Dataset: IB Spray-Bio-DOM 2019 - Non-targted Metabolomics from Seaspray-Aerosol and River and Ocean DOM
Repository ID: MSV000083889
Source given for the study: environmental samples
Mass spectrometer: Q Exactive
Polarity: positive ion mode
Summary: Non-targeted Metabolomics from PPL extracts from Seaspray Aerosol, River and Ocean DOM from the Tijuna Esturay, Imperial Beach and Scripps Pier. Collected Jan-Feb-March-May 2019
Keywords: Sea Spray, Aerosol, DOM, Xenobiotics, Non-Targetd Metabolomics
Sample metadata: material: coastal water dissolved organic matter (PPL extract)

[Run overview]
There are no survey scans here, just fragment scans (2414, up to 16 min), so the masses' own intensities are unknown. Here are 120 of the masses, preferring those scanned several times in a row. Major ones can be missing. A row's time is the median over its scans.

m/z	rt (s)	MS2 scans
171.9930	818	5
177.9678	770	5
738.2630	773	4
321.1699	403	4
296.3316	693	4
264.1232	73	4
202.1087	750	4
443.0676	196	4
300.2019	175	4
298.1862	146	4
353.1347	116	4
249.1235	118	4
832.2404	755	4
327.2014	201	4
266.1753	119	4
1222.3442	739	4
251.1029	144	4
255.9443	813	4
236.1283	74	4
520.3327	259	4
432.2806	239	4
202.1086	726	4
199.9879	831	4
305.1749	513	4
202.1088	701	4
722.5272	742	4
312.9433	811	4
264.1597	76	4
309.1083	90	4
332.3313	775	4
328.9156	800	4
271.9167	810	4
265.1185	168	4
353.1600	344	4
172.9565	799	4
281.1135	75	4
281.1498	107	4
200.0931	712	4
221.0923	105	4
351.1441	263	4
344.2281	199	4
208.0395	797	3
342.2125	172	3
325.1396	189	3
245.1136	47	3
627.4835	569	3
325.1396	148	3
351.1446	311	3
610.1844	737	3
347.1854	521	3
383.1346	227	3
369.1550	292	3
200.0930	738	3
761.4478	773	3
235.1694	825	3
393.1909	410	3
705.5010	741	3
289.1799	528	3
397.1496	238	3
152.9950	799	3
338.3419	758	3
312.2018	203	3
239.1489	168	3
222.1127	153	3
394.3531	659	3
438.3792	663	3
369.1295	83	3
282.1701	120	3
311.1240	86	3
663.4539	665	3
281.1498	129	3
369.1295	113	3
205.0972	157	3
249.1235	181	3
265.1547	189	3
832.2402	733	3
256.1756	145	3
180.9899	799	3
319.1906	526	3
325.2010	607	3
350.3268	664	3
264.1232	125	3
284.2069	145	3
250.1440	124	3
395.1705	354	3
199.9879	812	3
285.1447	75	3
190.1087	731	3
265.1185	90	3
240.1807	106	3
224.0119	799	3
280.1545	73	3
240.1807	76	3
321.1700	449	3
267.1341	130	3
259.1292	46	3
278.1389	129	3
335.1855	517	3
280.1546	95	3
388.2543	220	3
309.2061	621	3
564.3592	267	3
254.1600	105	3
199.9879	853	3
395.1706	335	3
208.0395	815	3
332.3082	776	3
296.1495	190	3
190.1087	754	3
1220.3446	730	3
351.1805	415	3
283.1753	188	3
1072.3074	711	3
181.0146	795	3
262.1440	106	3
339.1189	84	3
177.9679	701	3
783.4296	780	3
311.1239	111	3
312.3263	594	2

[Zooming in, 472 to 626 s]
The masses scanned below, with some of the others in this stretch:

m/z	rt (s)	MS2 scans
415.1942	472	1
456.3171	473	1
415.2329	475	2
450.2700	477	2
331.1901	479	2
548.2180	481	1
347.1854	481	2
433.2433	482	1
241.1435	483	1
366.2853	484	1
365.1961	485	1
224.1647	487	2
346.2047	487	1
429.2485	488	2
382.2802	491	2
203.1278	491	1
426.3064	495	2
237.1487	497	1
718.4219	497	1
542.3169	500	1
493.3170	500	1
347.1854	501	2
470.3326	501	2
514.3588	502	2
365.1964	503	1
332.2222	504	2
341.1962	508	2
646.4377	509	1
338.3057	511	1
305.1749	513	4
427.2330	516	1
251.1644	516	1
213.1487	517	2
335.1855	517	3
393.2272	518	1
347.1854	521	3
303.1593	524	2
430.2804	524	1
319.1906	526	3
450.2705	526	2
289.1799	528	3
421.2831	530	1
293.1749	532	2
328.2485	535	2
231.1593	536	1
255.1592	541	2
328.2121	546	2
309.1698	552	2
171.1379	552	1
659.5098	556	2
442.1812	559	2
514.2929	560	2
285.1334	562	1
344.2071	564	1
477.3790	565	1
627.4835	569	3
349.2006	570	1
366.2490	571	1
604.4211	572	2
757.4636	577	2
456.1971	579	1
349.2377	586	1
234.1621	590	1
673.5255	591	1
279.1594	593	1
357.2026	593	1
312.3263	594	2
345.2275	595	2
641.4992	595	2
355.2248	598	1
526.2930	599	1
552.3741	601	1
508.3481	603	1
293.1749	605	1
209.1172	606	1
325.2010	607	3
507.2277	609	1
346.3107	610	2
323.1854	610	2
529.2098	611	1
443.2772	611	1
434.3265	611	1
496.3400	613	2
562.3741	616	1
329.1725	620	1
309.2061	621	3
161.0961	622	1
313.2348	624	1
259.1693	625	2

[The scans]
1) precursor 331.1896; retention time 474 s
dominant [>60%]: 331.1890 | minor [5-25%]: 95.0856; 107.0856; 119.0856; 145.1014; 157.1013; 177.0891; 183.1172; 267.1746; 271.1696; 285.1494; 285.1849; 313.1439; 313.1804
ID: Best ion formula, uncertain: C20H27O4+. A better scan would help confirm this.
Assigned peaks:
331.1890: C20H27O4+ precursor
313.1804: C20H25O3+
285.1849: C19H25O2+
285.1494: C18H21O3+
271.1696: C18H23O2+
267.1746: C19H23O+
183.1172: C14H15+
157.1013: C12H13+
145.1014: C11H13+
119.0856: C9H11+
107.0856: C8H11+
95.0856: C7H11+

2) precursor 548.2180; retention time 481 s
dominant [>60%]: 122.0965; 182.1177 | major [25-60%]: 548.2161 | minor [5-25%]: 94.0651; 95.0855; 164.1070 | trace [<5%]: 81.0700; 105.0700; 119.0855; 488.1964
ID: Fragments with one fitting formula: 164.1070 C10H14NO+, 122.0965 C8H12N+, 95.0855 C7H11+, 94.0651 C6H8N+. Ranked ion formulas (unconfirmed): C20H38NO16+, score 0.38; C24H40NO9P2+, score 0.24; C33H30N3O5+, score 0.14. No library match.

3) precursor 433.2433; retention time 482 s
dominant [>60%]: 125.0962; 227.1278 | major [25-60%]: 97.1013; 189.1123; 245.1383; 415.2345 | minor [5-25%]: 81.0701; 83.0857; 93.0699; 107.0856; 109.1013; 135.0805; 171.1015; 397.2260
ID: Reads as magnesium adduct ion (MgC18H39N3O5S+).

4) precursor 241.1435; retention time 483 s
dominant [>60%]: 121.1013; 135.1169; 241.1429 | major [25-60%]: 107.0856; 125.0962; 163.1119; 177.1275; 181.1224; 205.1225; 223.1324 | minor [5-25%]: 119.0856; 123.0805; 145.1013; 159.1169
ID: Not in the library, but it fragments like 12-hydroxyjasmonic acid (O=C(O)CC1CCC(=O)C1CC=CCCO) offset by +14.0157 = +CH2. So [M+H]+ of C13H20O4. The scaffold is a hypothesis.
Assigned peaks:
241.1429: C13H21O4+ precursor
223.1324: C13H19O3+
205.1225: C13H17O2+
181.1224: C11H17O2+
177.1275: C12H17O+
163.1119: C11H15O+
159.1169: C12H15+
145.1013: C11H13+
135.1169: C10H15+
123.0805: C8H11O+
121.1013: C9H13+
119.0856: C9H11+
107.0856: C8H11+

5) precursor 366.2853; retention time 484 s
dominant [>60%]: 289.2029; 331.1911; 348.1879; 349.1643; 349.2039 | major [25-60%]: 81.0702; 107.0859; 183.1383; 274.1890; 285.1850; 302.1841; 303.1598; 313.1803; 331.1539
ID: Fragments with one fitting formula: 107.0859 C8H11+, 81.0702 C6H9+. No confident formula. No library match.

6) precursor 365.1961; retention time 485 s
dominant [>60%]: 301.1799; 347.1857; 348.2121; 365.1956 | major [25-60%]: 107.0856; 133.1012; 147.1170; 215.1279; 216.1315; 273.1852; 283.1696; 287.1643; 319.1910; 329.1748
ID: Likely formula C20H28O6 ([M+H]+, ion C20H29O6+).
Assigned peaks:
365.1956: C20H29O6+ precursor
347.1857: C20H27O5+
329.1748: C20H25O4+
319.1910: C19H27O4+
301.1799: C19H25O3+
287.1643: C18H23O3+
283.1696: C19H23O2+
273.1852: C18H25O2+
215.1279: C11H19O4+
147.1170: C11H15+
133.1012: C10H13+
107.0856: C8H11+

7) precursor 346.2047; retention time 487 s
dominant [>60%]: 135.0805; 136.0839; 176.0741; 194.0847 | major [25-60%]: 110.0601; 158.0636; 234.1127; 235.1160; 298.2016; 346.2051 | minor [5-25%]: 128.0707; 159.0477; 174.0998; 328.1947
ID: Best ion formula, uncertain: C17H32NO4S+. A better scan would help confirm this.
Assigned peaks:
346.2051: C17H32NO4S+ precursor
328.1947: C17H30NO3S+
298.2016: C16H28NO4+
235.1160: C14H19OS+
194.0847: C7H16NO3S+
176.0741: C7H14NO2S+
159.0477: C7H11O2S+
158.0636: C7H12NOS+
135.0805: C9H11O+
128.0707: C6H10NO2+
110.0601: C6H8NO+

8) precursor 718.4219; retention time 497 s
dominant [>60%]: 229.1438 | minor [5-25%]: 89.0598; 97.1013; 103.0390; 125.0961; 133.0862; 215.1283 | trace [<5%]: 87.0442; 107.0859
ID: Likely formula C32H60O16 ([M+NH4]+, ion C32H64NO16+). A better scan would help confirm this.
Assigned peaks:
229.1438: C12H21O4+
215.1283: C11H19O4+
133.0862: C6H13O3+
125.0961: C8H13O+
103.0390: C4H7O3+
97.1013: C7H13+
89.0598: C4H9O2+

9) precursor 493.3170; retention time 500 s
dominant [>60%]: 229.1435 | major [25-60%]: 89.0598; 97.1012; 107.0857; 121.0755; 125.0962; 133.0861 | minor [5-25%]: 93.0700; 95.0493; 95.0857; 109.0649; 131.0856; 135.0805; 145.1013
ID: Fragments with one fitting formula: 145.1013 C11H13+, 135.0805 C9H11O+, 133.0861 C6H13O3+, 131.0856 C10H11+, 125.0962 C8H13O+, 109.0649 C7H9O+, 107.0857 C8H11+, 97.1012 C7H13+, 95.0857 C7H11+, 95.0493 C6H7O+, 93.0700 C7H9+, 89.0598 C4H9O2+. No confident formula. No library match.

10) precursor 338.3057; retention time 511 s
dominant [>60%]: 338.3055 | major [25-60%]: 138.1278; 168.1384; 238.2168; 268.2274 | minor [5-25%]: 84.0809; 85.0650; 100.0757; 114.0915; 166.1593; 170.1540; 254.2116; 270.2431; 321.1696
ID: Ion formula C21H40NO2+; adduct and structure open.
Assigned peaks:
338.3055: C21H40NO2+ precursor
270.2431: C16H32NO2+
268.2274: C16H30NO2+
254.2116: C15H28NO2+
238.2168: C15H28NO+
170.1540: C10H20NO+
168.1384: C10H18NO+
166.1593: C11H20N+
138.1278: C9H16N+
114.0915: C6H12NO+
100.0757: C5H10NO+
85.0650: C5H9O+
84.0809: C5H10N+

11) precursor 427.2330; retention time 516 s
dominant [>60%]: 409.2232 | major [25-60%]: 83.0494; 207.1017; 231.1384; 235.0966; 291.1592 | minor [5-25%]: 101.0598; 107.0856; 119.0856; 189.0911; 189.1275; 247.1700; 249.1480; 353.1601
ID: Ion formula C22H35O8+; adduct and structure open.
Assigned peaks:
409.2232: C22H33O7+
353.1601: C18H25O7+
291.1592: C17H23O4+
249.1480: C15H21O3+
247.1700: C16H23O2+
235.0966: C13H15O4+
231.1384: C15H19O2+
207.1017: C12H15O3+
189.1275: C13H17O+
189.0911: C12H13O2+
119.0856: C9H11+
107.0856: C8H11+
101.0598: C5H9O2+
83.0494: C5H7O+

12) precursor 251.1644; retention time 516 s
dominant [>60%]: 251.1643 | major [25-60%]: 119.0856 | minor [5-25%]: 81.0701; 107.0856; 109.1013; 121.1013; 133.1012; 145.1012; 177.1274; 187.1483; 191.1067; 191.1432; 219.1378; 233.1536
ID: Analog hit: Walleminone | C=C1CC(O)C(O)C(C)C(=O)CC2C1CC2(C)C | [M+H-H2O]+ | delta +15.9949 | +O. That gives C15H23O3+. The link is tentative.
Assigned peaks:
251.1643: C15H23O3+ precursor
233.1536: C15H21O2+
191.1432: C13H19O+
191.1067: C12H15O2+
177.1274: C12H17O+
145.1012: C11H13+
133.1012: C10H13+
121.1013: C9H13+
119.0856: C9H11+
109.1013: C8H13+
107.0856: C8H11+
81.0701: C6H9+

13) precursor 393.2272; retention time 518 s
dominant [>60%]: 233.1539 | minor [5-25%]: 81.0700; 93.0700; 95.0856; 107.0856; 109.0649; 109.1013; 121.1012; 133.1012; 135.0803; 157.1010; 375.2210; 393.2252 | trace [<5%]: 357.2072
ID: Likely formula C22H32O6 ([M+H]+, ion C22H33O6+).
Assigned peaks:
393.2252: C22H33O6+ precursor
357.2072: C22H29O4+
233.1539: C15H21O2+
157.1010: C12H13+
135.0803: C9H11O+
133.1012: C10H13+
121.1012: C9H13+
109.1013: C8H13+
109.0649: C7H9O+
107.0856: C8H11+
95.0856: C7H11+
93.0700: C7H9+
81.0700: C6H9+

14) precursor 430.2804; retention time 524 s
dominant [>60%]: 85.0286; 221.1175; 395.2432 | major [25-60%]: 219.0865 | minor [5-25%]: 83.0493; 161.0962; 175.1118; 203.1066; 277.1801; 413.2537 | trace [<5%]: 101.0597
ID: Ion formula C22H40NO7+; adduct and structure open.
Assigned peaks:
413.2537: C22H37O7+
395.2432: C22H35O6+
221.1175: C13H17O3+
219.0865: C9H15O6+
203.1066: C13H15O2+
175.1118: C12H15O+
161.0962: C11H13O+
85.0286: C4H5O2+
83.0493: C5H7O+

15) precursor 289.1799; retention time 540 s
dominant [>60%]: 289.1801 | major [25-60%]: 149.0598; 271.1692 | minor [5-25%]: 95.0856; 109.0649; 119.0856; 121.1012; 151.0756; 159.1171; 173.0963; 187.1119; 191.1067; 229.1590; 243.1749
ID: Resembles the [M+H]+ spectrum of 3,8,12,16-tetramethyl-7,18-dioxatricyclo[13.3.0.06,8]octadeca-2,11,15-trien-17-one (CC1=CCCC2(C)OC2CCC(C)=CC2OC(=O)C(C)=C2CC1, m/z 317.2111); the precursor differs by -C2H4. Formula C18H24O3, [M+H]+. The formula is firmer than the structure.
Assigned peaks:
289.1801: C18H25O3+ precursor
271.1692: C18H23O2+
243.1749: C17H23O+
229.1590: C16H21O+
191.1067: C12H15O2+
173.0963: C12H13O+
159.1171: C12H15+
149.0598: C9H9O2+
121.1012: C9H13+
119.0856: C9H11+
95.0856: C7H11+

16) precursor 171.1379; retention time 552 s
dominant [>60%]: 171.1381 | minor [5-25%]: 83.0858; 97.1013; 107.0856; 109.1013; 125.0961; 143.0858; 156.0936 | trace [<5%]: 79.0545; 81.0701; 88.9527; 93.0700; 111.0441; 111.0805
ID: Likely formula C10H18O2 ([M+H]+, ion C10H19O2+).
Assigned peaks:
171.1381: C10H19O2+ precursor
125.0961: C8H13O+
111.0805: C7H11O+
109.1013: C8H13+
107.0856: C8H11+
97.1013: C7H13+
93.0700: C7H9+
83.0858: C6H11+
81.0701: C6H9+
79.0545: C6H7+

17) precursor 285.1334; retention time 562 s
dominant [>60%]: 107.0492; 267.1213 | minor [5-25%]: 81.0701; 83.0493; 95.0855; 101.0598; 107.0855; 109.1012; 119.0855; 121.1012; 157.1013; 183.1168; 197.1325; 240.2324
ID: Likely formula C14H20O6 ([M+H]+, ion C14H21O6+).
Assigned peaks:
157.1013: C12H13+
121.1012: C9H13+
119.0855: C9H11+
109.1012: C8H13+
107.0855: C8H11+
107.0492: C7H7O+
101.0598: C5H9O2+
95.0855: C7H11+
83.0493: C5H7O+
81.0701: C6H9+

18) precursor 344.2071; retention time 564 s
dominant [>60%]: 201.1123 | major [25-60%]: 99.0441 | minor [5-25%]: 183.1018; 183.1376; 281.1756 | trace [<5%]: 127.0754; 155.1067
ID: Ion formula C17H30NO6+; adduct and structure open.
Assigned peaks:
281.1756: C16H25O4+
201.1123: C10H17O4+
183.1376: C11H19O2+
183.1018: C10H15O3+
155.1067: C9H15O2+
127.0754: C7H11O2+
99.0441: C5H7O2+

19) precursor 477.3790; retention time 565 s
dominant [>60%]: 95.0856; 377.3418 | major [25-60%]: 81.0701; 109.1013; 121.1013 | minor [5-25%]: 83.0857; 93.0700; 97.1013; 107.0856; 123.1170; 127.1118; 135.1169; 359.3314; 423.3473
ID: Likely formula C26H52O7 ([M+H]+, ion C26H53O7+).
Assigned peaks:
423.3473: C26H47O4+
377.3418: C25H45O2+
359.3314: C25H43O+
135.1169: C10H15+
127.1118: C8H15O+
123.1170: C9H15+
121.1013: C9H13+
109.1013: C8H13+
107.0856: C8H11+
97.1013: C7H13+
95.0856: C7H11+
93.0700: C7H9+
83.0857: C6H11+
81.0701: C6H9+

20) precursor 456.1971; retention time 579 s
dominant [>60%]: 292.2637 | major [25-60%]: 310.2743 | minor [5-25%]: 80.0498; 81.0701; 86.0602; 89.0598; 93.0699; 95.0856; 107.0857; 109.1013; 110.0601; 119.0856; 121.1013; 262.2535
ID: Fragments with one fitting formula: 121.1013 C9H13+, 119.0856 C9H11+, 110.0601 C6H8NO+, 109.1013 C8H13+, 107.0857 C8H11+, 95.0856 C7H11+, 93.0699 C7H9+, 89.0598 C4H9O2+, 86.0602 C4H8NO+, 81.0701 C6H9+, 80.0498 C5H6N+. Ranked ion formulas (unconfirmed): C22H35NO5PS+, score 0.09. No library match.

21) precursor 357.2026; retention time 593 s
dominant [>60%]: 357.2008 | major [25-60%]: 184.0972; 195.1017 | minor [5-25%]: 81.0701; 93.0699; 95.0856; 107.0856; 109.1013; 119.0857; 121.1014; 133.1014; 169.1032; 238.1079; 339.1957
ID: Best ion formula, uncertain: C17H29N2O6+.
Assigned peaks:
357.2008: C17H29N2O6+ precursor
238.1079: C12H16NO4+
195.1017: C11H15O3+
184.0972: C9H14NO3+
133.1014: C10H13+
121.1014: C9H13+
119.0857: C9H11+
109.1013: C8H13+
107.0856: C8H11+
95.0856: C7H11+
93.0699: C7H9+
81.0701: C6H9+

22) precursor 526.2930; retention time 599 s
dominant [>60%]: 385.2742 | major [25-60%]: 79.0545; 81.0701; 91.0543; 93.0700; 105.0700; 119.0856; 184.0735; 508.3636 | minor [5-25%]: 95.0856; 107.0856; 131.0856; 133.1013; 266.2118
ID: Ion formula C27H45NO7P+; adduct and structure open. Likely class: Glycerophospholipids.
Assigned peaks:
385.2742: C25H37O3+
266.2118: C16H28NO2+
184.0735: C5H15NO4P+
133.1013: C10H13+
131.0856: C10H11+
119.0856: C9H11+
107.0856: C8H11+
105.0700: C8H9+
95.0856: C7H11+
93.0700: C7H9+
91.0543: C7H7+
81.0701: C6H9+
79.0545: C6H7+

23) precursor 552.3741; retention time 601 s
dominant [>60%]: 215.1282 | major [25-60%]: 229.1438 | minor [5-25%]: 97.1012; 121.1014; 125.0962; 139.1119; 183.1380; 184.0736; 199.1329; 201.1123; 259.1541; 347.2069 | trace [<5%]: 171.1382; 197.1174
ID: Likely formula C27H50O10 ([M+NH4]+, ion C27H54NO10+).
Assigned peaks:
347.2069: C17H31O7+
259.1541: C13H23O5+
229.1438: C12H21O4+
215.1282: C11H19O4+
201.1123: C10H17O4+
199.1329: C11H19O3+
197.1174: C11H17O3+
183.1380: C11H19O2+
171.1382: C10H19O2+
139.1119: C9H15O+
125.0962: C8H13O+
121.1014: C9H13+
97.1012: C7H13+

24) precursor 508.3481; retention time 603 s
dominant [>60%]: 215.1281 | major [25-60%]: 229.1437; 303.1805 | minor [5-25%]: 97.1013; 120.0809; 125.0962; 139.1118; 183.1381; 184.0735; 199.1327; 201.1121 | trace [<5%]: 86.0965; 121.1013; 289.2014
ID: Likely formula C25H46O9 ([M+NH4]+, ion C25H50NO9+).
Assigned peaks:
303.1805: C15H27O6+
289.2014: C15H29O5+
229.1437: C12H21O4+
215.1281: C11H19O4+
201.1121: C10H17O4+
199.1327: C11H19O3+
183.1381: C11H19O2+
139.1118: C9H15O+
125.0962: C8H13O+
121.1013: C9H13+
97.1013: C7H13+

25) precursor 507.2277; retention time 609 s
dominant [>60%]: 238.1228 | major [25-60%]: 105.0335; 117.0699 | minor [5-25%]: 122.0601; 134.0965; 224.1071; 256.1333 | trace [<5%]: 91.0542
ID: Level 2: Asperphenamate | C32H30N2O4 | [M+H]+ | O=C(NC(COC(=O)C(Cc1ccccc1)NC(=O)c1ccccc1)Cc1ccccc1)c1ccccc1. Class: Carboxylic acids and derivatives.
Assigned peaks:
256.1333: C16H18NO2+
238.1228: C16H16NO+
224.1071: C15H14NO+
134.0965: C9H12N+
122.0601: C7H8NO+
117.0699: C9H9+
105.0335: C7H5O+ benzoyl
91.0542: C7H7+ benzyl/tropylium

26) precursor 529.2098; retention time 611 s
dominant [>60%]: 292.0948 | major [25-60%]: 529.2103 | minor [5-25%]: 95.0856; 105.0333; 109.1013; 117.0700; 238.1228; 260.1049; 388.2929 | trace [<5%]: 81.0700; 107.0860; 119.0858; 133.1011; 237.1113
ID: Comes out with scan 25, and the two masses fit one molecule, C32H30N2O4, as [M+H]+ there and [M+Na]+ here. Tentative: Asperphenamate (C32H30N2O4, [M+Na]+), O=C(NC(COC(=O)C(Cc1ccccc1)NC(=O)c1ccccc1)Cc1ccccc1)c1ccccc1, or a close isomer. Belongs to Organic acids and derivatives > Carboxylic acids and derivatives.
Assigned peaks:
529.2103: C32H30N2NaO4+ precursor
292.0948: C16H15NNaO3+
260.1049: C16H15NNaO+
238.1228: C16H16NO+
117.0700: C9H9+
105.0333: C7H5O+

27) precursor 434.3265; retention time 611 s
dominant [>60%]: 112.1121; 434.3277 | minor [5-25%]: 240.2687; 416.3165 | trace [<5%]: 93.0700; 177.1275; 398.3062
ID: Ion formula C26H44NO4+; adduct and structure open. Likely class: Steroids and steroid derivatives.
Assigned peaks:
434.3277: C26H44NO4+ precursor
416.3165: C26H42NO3+
240.2687: C16H34N+
112.1121: C7H14N+

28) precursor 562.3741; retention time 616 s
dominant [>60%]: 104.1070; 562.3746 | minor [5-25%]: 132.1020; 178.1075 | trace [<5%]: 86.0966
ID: Tentatively LDGCC 22:6, CCC=CCC=CCC=CCC=CCC=CCC=CCCC(=O)OCC(O)COC(OCC[N+](C)(C)C)C(=O)[O-] or a related isomer (C32H51NO7, [M+H]+). Likely class: Glycerolipids.
Assigned peaks:
562.3746: C32H52NO7+ precursor
178.1075: C7H16NO4+
132.1020: C6H14NO2+
104.1070: C5H14NO+
86.0966: C5H12N+

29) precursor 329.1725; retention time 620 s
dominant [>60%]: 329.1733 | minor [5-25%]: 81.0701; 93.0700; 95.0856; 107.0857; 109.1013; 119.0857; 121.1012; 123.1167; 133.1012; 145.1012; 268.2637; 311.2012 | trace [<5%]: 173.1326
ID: Fragments with one fitting formula: 173.1326 C13H17+, 145.1012 C11H13+, 133.1012 C10H13+, 123.1167 C9H15+, 121.1012 C9H13+, 119.0857 C9H11+, 109.1013 C8H13+, 107.0857 C8H11+, 95.0856 C7H11+, 93.0700 C7H9+, 81.0701 C6H9+. No confident formula. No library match.

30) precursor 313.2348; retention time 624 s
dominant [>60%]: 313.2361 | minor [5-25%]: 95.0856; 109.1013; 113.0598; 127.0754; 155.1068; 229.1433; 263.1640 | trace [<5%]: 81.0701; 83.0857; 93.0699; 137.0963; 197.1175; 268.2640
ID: Likely formula C16H34O4 ([M+Na]+, ion C16H34NaO4+). Likely class: Organooxygen compounds. This ion alone may not settle the call.
Assigned peaks:
313.2361: C16H34NaO4+ precursor
155.1068: C9H15O2+
137.0963: C9H13O+
127.0754: C7H11O2+
113.0598: C6H9O2+
109.1013: C8H13+
95.0856: C7H11+
93.0699: C7H9+
83.0857: C6H11+
81.0701: C6H9+

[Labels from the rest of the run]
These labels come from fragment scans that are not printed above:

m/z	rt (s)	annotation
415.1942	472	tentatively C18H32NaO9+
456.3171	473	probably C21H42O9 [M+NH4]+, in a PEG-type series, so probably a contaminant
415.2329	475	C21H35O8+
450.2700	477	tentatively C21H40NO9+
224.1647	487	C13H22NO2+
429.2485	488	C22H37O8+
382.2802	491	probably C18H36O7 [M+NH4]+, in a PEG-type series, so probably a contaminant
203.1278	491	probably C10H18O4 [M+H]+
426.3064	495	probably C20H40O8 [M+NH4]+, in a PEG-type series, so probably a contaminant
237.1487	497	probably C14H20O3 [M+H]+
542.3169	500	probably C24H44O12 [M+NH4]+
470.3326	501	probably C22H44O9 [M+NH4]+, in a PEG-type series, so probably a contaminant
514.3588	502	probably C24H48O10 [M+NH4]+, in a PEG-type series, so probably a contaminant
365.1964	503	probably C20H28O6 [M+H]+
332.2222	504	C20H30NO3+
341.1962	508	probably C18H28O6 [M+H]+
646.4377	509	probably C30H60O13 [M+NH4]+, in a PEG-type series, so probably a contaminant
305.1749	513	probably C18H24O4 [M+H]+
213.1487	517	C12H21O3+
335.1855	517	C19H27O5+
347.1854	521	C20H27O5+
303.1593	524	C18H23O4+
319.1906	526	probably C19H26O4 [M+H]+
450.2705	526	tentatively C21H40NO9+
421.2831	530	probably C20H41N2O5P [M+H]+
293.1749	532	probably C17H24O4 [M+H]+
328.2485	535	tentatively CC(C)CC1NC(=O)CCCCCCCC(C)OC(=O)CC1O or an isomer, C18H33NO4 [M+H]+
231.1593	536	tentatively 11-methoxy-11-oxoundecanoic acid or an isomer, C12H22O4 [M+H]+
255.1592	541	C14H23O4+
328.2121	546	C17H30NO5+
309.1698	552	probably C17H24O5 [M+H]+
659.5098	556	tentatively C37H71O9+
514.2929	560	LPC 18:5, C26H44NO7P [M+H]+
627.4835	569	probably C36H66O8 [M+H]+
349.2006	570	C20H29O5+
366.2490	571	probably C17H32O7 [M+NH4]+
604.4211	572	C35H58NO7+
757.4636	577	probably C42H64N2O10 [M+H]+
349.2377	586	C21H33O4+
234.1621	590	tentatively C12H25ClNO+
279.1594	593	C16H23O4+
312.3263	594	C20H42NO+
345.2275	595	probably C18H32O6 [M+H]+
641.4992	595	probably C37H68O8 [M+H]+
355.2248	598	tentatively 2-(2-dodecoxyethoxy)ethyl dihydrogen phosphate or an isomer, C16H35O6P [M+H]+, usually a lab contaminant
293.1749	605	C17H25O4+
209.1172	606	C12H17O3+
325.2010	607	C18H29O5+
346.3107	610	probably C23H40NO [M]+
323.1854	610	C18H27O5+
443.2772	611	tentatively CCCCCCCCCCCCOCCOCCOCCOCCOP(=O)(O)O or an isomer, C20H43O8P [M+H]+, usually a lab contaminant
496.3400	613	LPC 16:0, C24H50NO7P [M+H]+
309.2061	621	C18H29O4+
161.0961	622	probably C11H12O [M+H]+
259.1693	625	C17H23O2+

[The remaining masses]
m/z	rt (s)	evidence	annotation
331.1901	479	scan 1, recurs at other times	tentatively C20H27O4+ (perhaps background, or a peak's tail)
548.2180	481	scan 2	unknown
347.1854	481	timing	probably [M+H-H2O]+ of the molecule that gives 365.1961 (C20H28O6)
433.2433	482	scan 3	probably a magnesium adduct ion
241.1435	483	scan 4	probably C13H20O4 [M+H]+
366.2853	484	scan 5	unknown
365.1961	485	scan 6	probably C20H28O6 [M+H]+
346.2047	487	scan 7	tentatively C17H32NO4S+
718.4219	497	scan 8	probably C32H60O16 [M+NH4]+
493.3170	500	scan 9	unknown
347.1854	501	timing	probably [M+H-H2O]+ of the molecule that gives 365.1964 (C20H28O6)
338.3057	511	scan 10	C21H40NO2+
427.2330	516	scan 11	C22H35O8+
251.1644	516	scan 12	C15H23O3+
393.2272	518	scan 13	probably C22H32O6 [M+H]+
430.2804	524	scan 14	C22H40NO7+
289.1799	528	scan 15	probably C18H24O3 [M+H]+
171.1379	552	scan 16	probably C10H18O2 [M+H]+
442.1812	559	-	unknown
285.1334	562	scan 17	probably C14H20O6 [M+H]+
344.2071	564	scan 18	C17H30NO6+
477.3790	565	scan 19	probably C26H52O7 [M+H]+
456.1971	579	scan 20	unknown
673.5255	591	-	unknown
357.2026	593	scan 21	tentatively C17H29N2O6+
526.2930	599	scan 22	C27H45NO7P+
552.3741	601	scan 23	probably C27H50O10 [M+NH4]+
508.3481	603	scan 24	probably C25H46O9 [M+NH4]+
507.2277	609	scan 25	putatively Asperphenamate, C32H30N2O4 [M+H]+
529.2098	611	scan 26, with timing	probably [M+Na]+ of the molecule that gives 507.2277 (putatively Asperphenamate)
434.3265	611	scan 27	C26H44NO4+
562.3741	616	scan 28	tentatively LDGCC 22:6 or an isomer, C32H51NO7 [M+H]+
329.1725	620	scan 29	unknown
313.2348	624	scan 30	probably C16H34O4 [M+Na]+

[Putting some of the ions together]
- At 485 s, 2 masses probably come from one molecule, C20H28O6: 365.1961 [M+H]+ and 347.1854 [M+H-H2O]+.
- At 503 s, 2 masses probably come from one molecule, C20H28O6: 365.1964 [M+H]+ and 347.1854 [M+H-H2O]+.
- At 609 s, 2 masses probably come from one molecule, putatively Asperphenamate (C32H30N2O4): 507.2277 [M+H]+ and 529.2098 [M+Na]+.